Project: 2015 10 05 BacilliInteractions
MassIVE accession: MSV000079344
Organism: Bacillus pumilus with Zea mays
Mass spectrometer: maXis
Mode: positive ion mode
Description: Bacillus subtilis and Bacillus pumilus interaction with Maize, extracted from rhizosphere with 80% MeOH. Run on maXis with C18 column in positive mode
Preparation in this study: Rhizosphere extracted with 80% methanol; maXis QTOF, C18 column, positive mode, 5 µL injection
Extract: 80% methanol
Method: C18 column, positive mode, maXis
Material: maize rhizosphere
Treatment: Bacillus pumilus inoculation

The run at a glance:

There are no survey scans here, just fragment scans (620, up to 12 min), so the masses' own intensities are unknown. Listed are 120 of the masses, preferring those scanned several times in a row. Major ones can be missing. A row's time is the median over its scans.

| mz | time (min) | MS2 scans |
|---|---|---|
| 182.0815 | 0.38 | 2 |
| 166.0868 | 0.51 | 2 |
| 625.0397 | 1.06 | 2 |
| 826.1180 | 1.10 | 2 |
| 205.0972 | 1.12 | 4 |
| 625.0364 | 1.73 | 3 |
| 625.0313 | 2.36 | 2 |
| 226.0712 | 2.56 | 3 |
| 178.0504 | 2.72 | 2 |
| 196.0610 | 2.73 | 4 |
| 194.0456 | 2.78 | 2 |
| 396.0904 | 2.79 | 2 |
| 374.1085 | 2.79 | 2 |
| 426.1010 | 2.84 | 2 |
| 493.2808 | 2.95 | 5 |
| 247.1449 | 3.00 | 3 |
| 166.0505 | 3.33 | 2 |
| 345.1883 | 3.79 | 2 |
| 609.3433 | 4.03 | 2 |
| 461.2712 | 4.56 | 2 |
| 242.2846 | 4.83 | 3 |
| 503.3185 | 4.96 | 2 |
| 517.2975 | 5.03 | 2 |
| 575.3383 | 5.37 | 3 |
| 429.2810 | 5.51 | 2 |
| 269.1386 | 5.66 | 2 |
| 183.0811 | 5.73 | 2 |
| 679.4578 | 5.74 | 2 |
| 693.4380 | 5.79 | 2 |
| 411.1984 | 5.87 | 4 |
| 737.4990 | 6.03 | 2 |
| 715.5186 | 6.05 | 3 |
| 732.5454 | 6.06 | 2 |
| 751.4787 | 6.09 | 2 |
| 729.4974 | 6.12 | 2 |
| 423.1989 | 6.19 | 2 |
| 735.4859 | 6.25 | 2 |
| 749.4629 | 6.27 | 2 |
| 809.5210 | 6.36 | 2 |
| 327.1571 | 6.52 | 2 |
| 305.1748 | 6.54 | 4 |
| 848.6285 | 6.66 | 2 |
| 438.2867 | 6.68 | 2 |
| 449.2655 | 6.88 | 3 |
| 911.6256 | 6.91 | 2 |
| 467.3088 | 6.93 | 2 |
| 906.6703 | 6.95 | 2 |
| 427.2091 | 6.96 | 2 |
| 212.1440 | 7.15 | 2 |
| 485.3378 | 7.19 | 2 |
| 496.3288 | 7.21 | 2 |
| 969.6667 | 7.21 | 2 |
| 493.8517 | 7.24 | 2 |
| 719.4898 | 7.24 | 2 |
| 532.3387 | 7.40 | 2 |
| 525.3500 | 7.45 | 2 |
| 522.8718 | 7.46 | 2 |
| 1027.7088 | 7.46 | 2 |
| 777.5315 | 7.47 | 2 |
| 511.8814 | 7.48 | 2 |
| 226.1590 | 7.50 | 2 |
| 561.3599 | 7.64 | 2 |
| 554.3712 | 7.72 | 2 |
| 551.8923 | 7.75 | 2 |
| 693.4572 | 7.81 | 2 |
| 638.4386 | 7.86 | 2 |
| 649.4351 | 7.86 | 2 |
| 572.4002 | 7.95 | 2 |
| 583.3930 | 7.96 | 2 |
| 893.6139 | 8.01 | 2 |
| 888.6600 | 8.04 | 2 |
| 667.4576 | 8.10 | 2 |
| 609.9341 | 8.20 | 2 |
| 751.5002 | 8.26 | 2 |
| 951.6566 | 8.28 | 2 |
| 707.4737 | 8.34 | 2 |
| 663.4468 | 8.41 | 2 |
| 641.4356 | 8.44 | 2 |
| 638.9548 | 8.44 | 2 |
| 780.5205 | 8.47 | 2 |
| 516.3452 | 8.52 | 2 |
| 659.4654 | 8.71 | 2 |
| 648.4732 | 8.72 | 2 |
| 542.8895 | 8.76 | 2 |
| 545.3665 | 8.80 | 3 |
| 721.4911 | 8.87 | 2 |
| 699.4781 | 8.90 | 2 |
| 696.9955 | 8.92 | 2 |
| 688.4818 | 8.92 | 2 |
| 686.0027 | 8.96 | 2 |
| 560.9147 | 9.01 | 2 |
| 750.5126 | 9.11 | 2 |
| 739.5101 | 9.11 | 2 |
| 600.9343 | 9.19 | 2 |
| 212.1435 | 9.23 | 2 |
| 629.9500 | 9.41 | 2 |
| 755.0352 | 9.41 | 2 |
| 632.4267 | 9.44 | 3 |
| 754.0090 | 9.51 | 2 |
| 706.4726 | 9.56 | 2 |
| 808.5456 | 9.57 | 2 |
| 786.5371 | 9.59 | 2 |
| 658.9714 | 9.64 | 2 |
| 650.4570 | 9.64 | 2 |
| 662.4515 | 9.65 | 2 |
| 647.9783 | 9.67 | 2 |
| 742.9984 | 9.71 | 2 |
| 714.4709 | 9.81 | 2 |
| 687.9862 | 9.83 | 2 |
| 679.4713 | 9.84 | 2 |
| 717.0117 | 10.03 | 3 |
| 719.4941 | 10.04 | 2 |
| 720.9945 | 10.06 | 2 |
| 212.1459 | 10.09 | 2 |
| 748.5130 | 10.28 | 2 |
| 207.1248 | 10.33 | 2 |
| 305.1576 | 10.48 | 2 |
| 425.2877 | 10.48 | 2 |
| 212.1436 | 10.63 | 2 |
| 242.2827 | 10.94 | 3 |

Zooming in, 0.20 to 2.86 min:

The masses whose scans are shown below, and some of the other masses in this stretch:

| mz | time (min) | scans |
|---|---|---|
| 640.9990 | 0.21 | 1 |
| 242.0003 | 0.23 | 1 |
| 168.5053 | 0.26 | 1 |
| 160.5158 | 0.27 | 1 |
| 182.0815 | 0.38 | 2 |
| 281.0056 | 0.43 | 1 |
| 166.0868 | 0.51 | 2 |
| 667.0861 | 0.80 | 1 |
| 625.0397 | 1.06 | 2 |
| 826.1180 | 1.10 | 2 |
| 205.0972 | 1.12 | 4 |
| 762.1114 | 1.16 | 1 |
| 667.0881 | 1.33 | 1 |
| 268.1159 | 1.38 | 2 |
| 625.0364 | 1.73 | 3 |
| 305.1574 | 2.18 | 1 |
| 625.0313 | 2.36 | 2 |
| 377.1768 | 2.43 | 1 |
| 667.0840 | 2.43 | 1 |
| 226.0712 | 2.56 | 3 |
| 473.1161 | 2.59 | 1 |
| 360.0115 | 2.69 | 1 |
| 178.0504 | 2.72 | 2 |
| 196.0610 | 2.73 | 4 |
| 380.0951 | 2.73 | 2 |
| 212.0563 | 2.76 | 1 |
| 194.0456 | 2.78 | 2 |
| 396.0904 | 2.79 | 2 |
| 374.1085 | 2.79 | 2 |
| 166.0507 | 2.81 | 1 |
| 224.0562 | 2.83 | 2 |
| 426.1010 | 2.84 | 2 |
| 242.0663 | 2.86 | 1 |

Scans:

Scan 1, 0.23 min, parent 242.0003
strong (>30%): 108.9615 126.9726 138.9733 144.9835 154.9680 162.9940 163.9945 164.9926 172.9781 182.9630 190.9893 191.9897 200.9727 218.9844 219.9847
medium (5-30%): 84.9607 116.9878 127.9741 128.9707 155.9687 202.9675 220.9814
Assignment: Reads as inorganic or metal-containing ion.

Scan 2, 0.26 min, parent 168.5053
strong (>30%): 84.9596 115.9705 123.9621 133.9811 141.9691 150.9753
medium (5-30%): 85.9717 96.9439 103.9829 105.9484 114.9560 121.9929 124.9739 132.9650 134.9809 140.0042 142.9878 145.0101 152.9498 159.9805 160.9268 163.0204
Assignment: Reads as inorganic or metal-containing ion.

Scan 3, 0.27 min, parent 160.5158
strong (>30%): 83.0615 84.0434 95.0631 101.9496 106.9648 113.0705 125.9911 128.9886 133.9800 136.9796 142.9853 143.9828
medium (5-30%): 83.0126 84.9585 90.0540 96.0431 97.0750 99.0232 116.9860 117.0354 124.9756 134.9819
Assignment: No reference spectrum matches. No formula scored well.

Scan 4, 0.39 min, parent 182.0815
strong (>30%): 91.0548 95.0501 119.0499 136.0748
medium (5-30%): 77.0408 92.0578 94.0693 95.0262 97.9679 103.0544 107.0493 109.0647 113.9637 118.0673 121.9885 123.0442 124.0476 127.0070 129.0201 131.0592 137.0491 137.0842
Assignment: Tentative: Tyrosine (C9H11NO3, [M+H]+), C(c1ccc(O)cc1)C(N)C(=O)O, or a close isomer. Compound class: Organic acids and derivatives / Carboxylic acids and derivatives.
Peak formulas, by exact mass:
136.0748 C8H10NO+ loss of CH2O2
123.0442 C7H7O2+ loss of C2H5NO
119.0499 C8H7O+ loss of CH5NO2
109.0647 C7H9O+ loss of C2H3NO2
107.0493 C7H7O+ loss of C2H5NO2
95.0501 C6H7O+ loss of C3H5NO2
91.0548 C7H7+ loss of C2H5NO3

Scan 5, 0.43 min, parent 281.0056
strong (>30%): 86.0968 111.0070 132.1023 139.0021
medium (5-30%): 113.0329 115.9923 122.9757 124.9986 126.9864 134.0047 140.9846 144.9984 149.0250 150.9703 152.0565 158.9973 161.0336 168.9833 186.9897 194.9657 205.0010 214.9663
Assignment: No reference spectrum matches. No formula scored well.

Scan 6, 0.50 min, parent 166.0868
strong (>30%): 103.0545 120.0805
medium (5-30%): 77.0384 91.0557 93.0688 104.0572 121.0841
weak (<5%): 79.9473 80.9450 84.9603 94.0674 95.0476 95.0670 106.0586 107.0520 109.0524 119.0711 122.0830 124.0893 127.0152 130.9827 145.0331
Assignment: [M+H]+ of C9H11NO2; best candidate, uncertain: Phenylalanine, NC(Cc1ccccc1)C(=O)O. A better scan would help confirm this.
Candidates for C9H11NO2 [M+H]+, with the chance of each:
Phenylalanine, NC(Cc1ccccc1)C(=O)O (63%)
something else (37%)
Peak formulas, by exact mass:
120.0805 C8H10N+ loss of CH2O2
103.0545 C8H7+ loss of CH5NO2
93.0688 C7H9+ loss of C2H3NO2
77.0384 C6H5+ loss of C3H7NO2

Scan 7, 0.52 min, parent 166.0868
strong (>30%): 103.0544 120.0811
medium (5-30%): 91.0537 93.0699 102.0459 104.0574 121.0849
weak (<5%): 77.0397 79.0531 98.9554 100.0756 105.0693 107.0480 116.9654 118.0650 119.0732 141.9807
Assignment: Level 3: C9H11NO2 | [M+H]+ | Phenylalanine or isomer | NC(Cc1ccccc1)C(=O)O. Belongs to Carboxylic acids and derivatives.
Peak formulas, by exact mass:
120.0811 C8H10N+ loss of CH2O2
103.0544 C8H7+ loss of CH5NO2
93.0699 C7H9+ loss of C2H3NO2
91.0537 C7H7+ loss of C2H5NO2
79.0531 C6H7+ loss of C3H5NO2

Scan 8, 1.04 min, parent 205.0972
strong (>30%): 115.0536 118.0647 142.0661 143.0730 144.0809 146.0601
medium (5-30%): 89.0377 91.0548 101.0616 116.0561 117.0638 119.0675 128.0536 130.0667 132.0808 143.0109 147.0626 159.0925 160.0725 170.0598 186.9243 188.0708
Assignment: Tentative: Tryptophan (C11H12N2O2, [M+H]+), NC(Cc1c[nH]c2ccccc12)C(=O)O, or a close isomer. (Indoles and derivatives).
Peak formulas, by exact mass:
188.0708 C11H10NO2+ loss of NH3
170.0598 C11H8NO+ loss of H2O + NH3
159.0925 C10H11N2+ loss of CH2O2
146.0601 C9H8NO+ loss of C2H5NO
144.0809 C10H10N+ loss of CH3NO2
142.0661 C10H8N+ loss of CH5NO2
132.0808 C9H10N+ loss of C2H3NO2
130.0667 C9H8N+ loss of C2H5NO2
118.0647 C8H8N+ loss of C3H5NO2
115.0536 C9H7+ loss of C2H6N2O2
91.0548 C7H7+

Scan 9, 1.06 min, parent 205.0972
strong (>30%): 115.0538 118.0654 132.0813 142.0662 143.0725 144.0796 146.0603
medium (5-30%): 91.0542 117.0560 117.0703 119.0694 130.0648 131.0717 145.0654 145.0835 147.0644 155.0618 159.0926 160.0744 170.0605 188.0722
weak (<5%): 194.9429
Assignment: [M+H]+ of Tryptophan (C11H12N2O2); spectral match. C(N)(Cc1c[nH]c2ccccc12)C(=O)O. Belongs to Indoles and derivatives.
Peak formulas, by exact mass:
188.0722 C11H10NO2+ loss of NH3
170.0605 C11H8NO+ loss of H2O + NH3
159.0926 C10H11N2+ tryptophan immonium
146.0603 C9H8NO+ loss of C2H5NO
142.0662 C10H8N+ loss of CH5NO2
132.0813 C9H10N+ (piece *Cc1c[nH]c2ccccc12)
130.0648 C9H8N+ indolylmethyl (quinolinium)
118.0654 C8H8N+ (piece *c1c[nH]c2ccccc12)
117.0703 C9H9+ loss of C2H4N2O2
115.0538 C9H7+ loss of C2H6N2O2
91.0542 C7H7+

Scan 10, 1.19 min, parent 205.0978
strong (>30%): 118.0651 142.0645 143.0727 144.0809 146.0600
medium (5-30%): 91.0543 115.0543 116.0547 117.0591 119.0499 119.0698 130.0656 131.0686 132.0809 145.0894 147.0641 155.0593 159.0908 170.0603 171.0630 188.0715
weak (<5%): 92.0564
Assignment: Neutral formula C11H12N2O2 ([M+H]+); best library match Tryptophan, SMILES NC(Cc1c[nH]c2ccccc12)C(=O)O. Isomers are not excluded. Compound class: Organoheterocyclic compounds / Indoles and derivatives.
Peak formulas, by exact mass:
188.0715 C11H10NO2+ loss of NH3
170.0603 C11H8NO+ loss of H2O + NH3
159.0908 C10H11N2+ tryptophan immonium
146.0600 C9H8NO+ loss of C2H5NO
144.0809 C10H10N+ loss of CH3NO2
142.0645 C10H8N+ loss of CH5NO2
132.0809 C9H10N+ (piece *Cc1c[nH]c2ccccc12)
130.0656 C9H8N+ indolylmethyl (quinolinium)
118.0651 C8H8N+ (piece *c1c[nH]c2ccccc12)
115.0543 C9H7+ loss of C2H6N2O2
91.0543 C7H7+

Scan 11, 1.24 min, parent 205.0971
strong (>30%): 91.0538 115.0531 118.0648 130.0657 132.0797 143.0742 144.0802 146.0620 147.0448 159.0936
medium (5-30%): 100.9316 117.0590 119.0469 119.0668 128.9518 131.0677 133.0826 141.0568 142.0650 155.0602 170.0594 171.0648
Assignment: Likely Tryptophan, NC(Cc1c[nH]c2ccccc12)C(=O)O (C11H12N2O2, [M+H]+).
Candidates for C11H12N2O2 [M+H]+, with the chance of each:
Tryptophan, NC(Cc1c[nH]c2ccccc12)C(=O)O (80%)
something else (20%)
Peak formulas, by exact mass:
170.0594 C11H8NO+ loss of H2O + NH3
155.0602 C10H7N2+
147.0448 C9H7O2+ loss of C2H6N2
144.0802 C10H10N+ loss of CH3NO2
142.0650 C10H8N+ loss of CH5NO2
132.0797 C9H10N+ (piece *Cc1c[nH]c2ccccc12)
130.0657 C9H8N+ indolylmethyl (quinolinium)
118.0648 C8H8N+ (piece *c1c[nH]c2ccccc12)
115.0531 C9H7+ loss of C2H6N2O2
91.0538 C7H7+

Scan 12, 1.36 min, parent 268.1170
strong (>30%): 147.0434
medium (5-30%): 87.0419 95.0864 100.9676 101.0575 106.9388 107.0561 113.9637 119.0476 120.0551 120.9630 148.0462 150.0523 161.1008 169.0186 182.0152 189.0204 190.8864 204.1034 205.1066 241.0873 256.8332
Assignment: Best ion formula, uncertain: C13H18NO5+. Some main peaks are unassigned, so the spectrum may be mixed.

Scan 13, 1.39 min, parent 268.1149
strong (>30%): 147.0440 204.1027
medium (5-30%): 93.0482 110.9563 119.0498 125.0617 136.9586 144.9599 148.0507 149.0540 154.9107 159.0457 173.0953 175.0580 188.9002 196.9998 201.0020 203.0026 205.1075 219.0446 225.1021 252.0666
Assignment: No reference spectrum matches. No formula scored well.

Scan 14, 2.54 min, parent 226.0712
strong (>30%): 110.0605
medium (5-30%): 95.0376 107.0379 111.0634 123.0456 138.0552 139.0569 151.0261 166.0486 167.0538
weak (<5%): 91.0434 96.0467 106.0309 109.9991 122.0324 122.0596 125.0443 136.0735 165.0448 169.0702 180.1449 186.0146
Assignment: C10H12NO5+; most likely C10H11NO5 as [M+H]+. No structure assigned.
Peak formulas, by exact mass:
138.0552 C7H8NO2+ loss of C3H4O3
110.0605 C6H8NO+

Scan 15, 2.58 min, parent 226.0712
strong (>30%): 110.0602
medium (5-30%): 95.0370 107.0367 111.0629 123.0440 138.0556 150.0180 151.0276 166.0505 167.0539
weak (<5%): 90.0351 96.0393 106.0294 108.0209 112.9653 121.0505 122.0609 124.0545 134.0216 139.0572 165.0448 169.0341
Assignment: C10H12NO5+; most likely C10H11NO5 as [M+H]+. No structure assigned.
Peak formulas, by exact mass:
166.0505 C8H8NO3+ loss of C2H4O2
150.0180 C7H4NO3+ loss of C3H8O2
138.0556 C7H8NO2+ loss of C3H4O3
123.0440 C7H7O2+
122.0609 C7H8NO+
110.0602 C6H8NO+

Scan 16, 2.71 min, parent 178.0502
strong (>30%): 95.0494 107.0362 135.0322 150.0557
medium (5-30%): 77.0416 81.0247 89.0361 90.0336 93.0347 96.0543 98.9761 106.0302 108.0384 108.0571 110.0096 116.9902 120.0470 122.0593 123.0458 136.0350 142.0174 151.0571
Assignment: C9H8NO3+; most likely C9H7NO3 as [M+H]+. No structure assigned.
Candidates for C9H7NO3 [M+H]+, with the chance of each:
5-Methoxyisatin, COc1ccc2c(c1)C(=O)C(=O)N2 (7%)
6-methoxy-1,3-benzoxazole-2-carbaldehyde, COc1ccc2nc(C=O)oc2c1 (6%)
something else (87%)
Peak formulas, by exact mass:
150.0557 C8H8NO2+ loss of CO
122.0593 C7H8NO+ loss of C2O2
106.0302 C6H4NO+ loss of C3H4O2
95.0494 C6H7O+ loss of C3HNO2
93.0347 C6H5O+ loss of C3H3NO2
90.0336 C6H4N+ loss of C3H4O3

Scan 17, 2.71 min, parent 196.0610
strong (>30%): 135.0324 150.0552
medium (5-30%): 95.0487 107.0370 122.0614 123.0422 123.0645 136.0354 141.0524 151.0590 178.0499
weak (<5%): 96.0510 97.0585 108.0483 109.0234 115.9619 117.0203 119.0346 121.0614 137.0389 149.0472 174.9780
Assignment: C9H10NO4+; most likely C9H9NO4 as [M+H]+. No structure assigned.
Candidates for C9H9NO4 [M+H]+, with the chance of each:
2-Hydroxy-7-methoxy-2H-1,4-benzoxazin-3(4H)-one, COc1ccc2c(c1)OC(O)C(=O)N2 (29%)
something else (71%)
Peak formulas, by exact mass:
178.0499 C9H8NO3+ loss of H2O
150.0552 C8H8NO2+ loss of CH2O2
122.0614 C7H8NO+ loss of C2H2O3
95.0487 C6H7O+

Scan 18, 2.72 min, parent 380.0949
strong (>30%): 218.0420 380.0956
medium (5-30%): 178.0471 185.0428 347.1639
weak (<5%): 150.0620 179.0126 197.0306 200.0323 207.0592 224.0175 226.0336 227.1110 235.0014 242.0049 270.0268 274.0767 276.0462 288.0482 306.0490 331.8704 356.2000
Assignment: Best ion formula, uncertain: C15H19NNaO9+.
Candidates for C15H19NO9 [M+Na]+, with the chance of each:
cyclo-dopa 5-O-glucoside, O=C(O)C1Cc2cc(OC3OC(CO)C(O)C(O)C3O)c(O)cc2N1 (22%)
something else (78%)
Peak formulas, by exact mass:
380.0956 C15H19NNaO9+ precursor
288.0482 C12H11NNaO6+ loss of C3H8O3
270.0268 C10H8NO8+
218.0420 C9H9NNaO4+
200.0323 C9H7NNaO3+
197.0306 C5H9O8+
185.0428 C6H10NaO5+
178.0471 C7H9NNaO3+

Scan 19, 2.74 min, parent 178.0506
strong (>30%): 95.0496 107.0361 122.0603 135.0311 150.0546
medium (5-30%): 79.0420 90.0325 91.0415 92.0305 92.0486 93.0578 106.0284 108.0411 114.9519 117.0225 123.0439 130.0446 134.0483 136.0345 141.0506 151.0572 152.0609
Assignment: Elutes with scan 17, and together they fit one molecule, C9H9NO4, as [M+H]+ there and [M+H-H2O]+ here. That would make the ion C9H8NO3+.
Candidates for C9H7NO3 [M+H]+, with the chance of each:
5-Methoxyisatin, COc1ccc2c(c1)C(=O)C(=O)N2 (7%)
6-methoxy-1,3-benzoxazole-2-carbaldehyde, COc1ccc2nc(C=O)oc2c1 (6%)
something else (87%)
Peak formulas, by exact mass:
150.0546 C8H8NO2+ loss of CO
123.0439 C7H7O2+ loss of C2HNO
122.0603 C7H8NO+ loss of C2O2
106.0284 C6H4NO+ loss of C3H4O2
95.0496 C6H7O+ loss of C3HNO2
92.0486 C6H6N+ loss of C3H2O3

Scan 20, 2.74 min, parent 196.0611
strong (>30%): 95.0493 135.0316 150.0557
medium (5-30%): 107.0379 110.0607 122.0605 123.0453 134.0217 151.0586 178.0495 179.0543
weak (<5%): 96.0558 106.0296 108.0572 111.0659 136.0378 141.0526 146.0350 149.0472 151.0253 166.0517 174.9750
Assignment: C9H10NO4+; most likely C9H9NO4 as [M+H]+. No structure assigned.
Candidates for C9H9NO4 [M+H]+, with the chance of each:
2-Hydroxy-7-methoxy-2H-1,4-benzoxazin-3(4H)-one, COc1ccc2c(c1)OC(O)C(=O)N2 (29%)
something else (71%)
Peak formulas, by exact mass:
178.0495 C9H8NO3+ loss of H2O
150.0557 C8H8NO2+ loss of CH2O2
123.0453 C7H7O2+ loss of C2H3NO2
122.0605 C7H8NO+ loss of C2H2O3
110.0607 C6H8NO+ loss of C3H2O3
95.0493 C6H7O+

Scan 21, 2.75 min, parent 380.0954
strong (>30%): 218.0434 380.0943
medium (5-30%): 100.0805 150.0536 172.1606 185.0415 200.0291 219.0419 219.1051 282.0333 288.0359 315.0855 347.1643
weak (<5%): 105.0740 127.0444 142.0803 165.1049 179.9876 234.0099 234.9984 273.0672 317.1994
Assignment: Best ion formula, uncertain: C15H19NNaO9+. This ion alone may not settle the call.

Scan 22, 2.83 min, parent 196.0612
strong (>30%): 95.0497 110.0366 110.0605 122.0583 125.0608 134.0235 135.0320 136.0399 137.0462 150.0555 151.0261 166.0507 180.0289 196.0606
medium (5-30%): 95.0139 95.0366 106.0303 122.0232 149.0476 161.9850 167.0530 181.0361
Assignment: Composition C9H10NO4+; not identified further.
Peak formulas, by exact mass:
196.0606 C9H10NO4+ precursor
180.0289 C8H6NO4+ loss of CH4
166.0507 C8H8NO3+ loss of CH2O
150.0555 C8H8NO2+ loss of CH2O2
136.0399 C7H6NO2+ loss of C2H4O2
134.0235 C7H4NO2+ loss of C2H6O2
125.0608 C7H9O2+ loss of C2HNO2
122.0232 C6H4NO2+ loss of C3H6O2
110.0605 C6H8NO+ loss of C3H2O3
106.0303 C6H4NO+ loss of C3H6O3
95.0497 C6H7O+
95.0139 C5H3O2+

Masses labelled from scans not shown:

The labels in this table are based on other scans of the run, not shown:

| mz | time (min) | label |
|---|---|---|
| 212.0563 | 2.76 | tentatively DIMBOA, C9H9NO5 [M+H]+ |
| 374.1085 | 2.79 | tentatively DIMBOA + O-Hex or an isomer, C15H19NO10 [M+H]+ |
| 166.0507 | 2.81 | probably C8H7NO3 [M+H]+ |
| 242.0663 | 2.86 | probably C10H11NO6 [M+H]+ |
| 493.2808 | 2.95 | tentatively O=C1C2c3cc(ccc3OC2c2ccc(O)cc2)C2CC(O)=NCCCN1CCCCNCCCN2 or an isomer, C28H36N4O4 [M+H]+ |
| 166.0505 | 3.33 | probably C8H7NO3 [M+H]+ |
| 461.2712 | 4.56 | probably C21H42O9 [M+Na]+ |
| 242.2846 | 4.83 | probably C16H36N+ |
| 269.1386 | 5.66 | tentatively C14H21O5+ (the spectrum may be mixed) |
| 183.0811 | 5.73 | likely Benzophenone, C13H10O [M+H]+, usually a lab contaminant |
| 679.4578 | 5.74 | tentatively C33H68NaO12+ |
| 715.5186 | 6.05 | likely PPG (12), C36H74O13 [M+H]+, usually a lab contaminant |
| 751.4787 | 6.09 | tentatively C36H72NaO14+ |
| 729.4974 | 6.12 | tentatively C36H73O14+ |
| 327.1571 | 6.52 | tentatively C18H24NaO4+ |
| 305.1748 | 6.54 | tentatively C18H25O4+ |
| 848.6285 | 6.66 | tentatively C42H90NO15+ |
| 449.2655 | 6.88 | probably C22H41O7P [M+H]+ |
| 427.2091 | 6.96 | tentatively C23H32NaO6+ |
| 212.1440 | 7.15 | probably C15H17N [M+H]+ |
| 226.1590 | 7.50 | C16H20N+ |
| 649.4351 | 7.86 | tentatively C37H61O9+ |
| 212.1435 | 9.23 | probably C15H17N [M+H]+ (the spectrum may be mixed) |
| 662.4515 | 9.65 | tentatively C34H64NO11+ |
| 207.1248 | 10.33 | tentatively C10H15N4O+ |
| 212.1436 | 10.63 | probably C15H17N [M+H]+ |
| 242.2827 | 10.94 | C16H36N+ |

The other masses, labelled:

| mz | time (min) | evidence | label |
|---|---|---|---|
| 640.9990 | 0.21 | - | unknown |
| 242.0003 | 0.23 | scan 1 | probably an inorganic or metal-containing ion |
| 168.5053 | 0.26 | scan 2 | probably an inorganic or metal-containing ion |
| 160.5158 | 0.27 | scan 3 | unknown |
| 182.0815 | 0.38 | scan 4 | tentatively Tyrosine or an isomer, C9H11NO3 [M+H]+ |
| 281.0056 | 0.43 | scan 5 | unknown |
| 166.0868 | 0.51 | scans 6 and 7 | tentatively Phenylalanine, C9H11NO2 [M+H]+ |
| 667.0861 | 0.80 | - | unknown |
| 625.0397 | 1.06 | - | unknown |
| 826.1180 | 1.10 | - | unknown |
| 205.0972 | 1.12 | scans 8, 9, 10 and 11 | putatively Tryptophan, C11H12N2O2 [M+H]+ |
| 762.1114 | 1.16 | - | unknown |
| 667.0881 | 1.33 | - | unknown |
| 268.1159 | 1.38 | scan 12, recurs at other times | tentatively C13H18NO5+ (the spectrum may be mixed) (perhaps background, or a peak's tail) |
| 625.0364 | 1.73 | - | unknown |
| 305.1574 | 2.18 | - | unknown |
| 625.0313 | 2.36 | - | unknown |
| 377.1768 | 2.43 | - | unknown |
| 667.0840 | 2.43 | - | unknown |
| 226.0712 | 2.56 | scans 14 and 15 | probably C10H11NO5 [M+H]+ |
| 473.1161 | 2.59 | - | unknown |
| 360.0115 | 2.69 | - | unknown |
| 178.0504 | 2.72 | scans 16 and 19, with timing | probably [M+H-H2O]+ of the molecule that gives 196.0610 (C9H9NO4) |
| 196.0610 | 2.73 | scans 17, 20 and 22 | probably C9H9NO4 [M+H]+ |
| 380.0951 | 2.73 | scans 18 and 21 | tentatively C15H19NNaO9+ |
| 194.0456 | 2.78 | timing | probably [M+H-H2O]+ of the molecule that gives 212.0563 (tentatively DIMBOA) |
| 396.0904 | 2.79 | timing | probably [M+Na]+ of the molecule that gives 374.1085 (tentatively DIMBOA + O-Hex or an isomer) |
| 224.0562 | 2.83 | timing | probably [M+H-H2O]+ of the molecule that gives 242.0663 (C10H11NO6) |
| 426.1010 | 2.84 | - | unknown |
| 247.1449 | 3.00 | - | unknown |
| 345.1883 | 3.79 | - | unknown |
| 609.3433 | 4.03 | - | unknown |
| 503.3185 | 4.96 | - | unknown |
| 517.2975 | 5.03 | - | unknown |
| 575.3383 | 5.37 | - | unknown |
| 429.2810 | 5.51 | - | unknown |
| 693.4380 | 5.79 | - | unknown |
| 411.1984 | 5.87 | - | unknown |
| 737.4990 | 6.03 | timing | probably [M+Na]+ of the molecule that gives 715.5186 (likely PPG (12)), usually a lab contaminant |
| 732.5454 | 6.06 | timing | probably [M+NH4]+ of the molecule that gives 715.5186 (likely PPG (12)), usually a lab contaminant |
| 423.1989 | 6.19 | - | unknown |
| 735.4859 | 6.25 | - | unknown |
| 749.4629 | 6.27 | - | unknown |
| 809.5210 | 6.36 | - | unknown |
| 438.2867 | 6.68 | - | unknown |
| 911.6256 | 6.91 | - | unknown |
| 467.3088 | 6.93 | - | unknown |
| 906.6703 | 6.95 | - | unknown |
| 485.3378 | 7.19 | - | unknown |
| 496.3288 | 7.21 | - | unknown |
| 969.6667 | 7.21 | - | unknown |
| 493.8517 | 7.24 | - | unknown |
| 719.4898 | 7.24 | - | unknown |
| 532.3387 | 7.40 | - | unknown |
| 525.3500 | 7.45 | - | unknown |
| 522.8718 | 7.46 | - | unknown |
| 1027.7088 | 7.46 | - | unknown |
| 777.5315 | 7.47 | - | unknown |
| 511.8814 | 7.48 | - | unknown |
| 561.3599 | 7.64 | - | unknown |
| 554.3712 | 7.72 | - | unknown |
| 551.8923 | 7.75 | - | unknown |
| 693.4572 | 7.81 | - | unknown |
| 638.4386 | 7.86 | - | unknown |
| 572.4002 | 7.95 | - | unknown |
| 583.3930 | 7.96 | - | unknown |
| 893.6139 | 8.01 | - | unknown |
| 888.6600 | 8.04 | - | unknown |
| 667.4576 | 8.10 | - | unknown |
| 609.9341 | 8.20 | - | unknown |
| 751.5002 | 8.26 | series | probably a PEG-type polymer or detergent, one of a series with steps of C2H4O |
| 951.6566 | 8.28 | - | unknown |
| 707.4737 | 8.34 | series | probably a PEG-type polymer or detergent, one of a series with steps of C2H4O |
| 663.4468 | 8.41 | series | probably a PEG-type polymer or detergent, one of a series with steps of C2H4O |
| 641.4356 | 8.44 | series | probably a PEG-type polymer or detergent, one of a series with steps of C2H4O |
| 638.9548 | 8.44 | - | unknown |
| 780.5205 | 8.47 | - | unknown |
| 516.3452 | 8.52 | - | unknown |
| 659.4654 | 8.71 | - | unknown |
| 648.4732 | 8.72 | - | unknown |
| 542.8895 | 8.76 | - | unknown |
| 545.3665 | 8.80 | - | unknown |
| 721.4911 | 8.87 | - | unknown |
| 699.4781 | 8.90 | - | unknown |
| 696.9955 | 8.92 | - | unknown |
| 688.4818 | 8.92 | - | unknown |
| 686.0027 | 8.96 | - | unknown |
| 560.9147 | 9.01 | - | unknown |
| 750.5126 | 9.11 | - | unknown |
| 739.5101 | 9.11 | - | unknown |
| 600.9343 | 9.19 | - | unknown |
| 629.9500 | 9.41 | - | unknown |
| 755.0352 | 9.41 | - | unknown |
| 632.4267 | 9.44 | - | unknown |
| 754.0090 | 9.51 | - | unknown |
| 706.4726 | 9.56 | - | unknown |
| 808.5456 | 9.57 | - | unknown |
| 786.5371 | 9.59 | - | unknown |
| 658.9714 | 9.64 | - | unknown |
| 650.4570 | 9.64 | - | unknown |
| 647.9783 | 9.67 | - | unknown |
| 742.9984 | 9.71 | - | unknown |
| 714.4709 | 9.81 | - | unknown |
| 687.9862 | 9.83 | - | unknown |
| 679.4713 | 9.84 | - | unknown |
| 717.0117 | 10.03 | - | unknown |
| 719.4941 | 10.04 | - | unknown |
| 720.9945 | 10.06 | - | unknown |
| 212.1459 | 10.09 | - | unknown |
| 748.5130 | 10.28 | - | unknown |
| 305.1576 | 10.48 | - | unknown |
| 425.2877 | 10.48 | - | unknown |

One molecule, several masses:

- At 2.73 min, 2 masses probably come from one molecule, C9H9NO4: 196.0610 [M+H]+ and 178.0504 [M+H-H2O]+.
- At 2.76 min, 2 masses probably come from one molecule, tentatively DIMBOA (C9H9NO5): 212.0563 [M+H]+ and 194.0456 [M+H-H2O]+.
- At 2.79 min, 2 masses probably come from one molecule, tentatively DIMBOA + O-Hex or an isomer (C15H19NO10): 374.1085 [M+H]+ and 396.0904 [M+Na]+.
- At 2.86 min, 2 masses probably come from one molecule, C10H11NO6: 242.0663 [M+H]+ and 224.0562 [M+H-H2O]+.
- At 6.05 min, 3 masses probably come from one molecule, likely PPG (12) (C36H74O13), usually a lab contaminant: 715.5186 [M+H]+, 737.4990 [M+Na]+ and 732.5454 [M+NH4]+.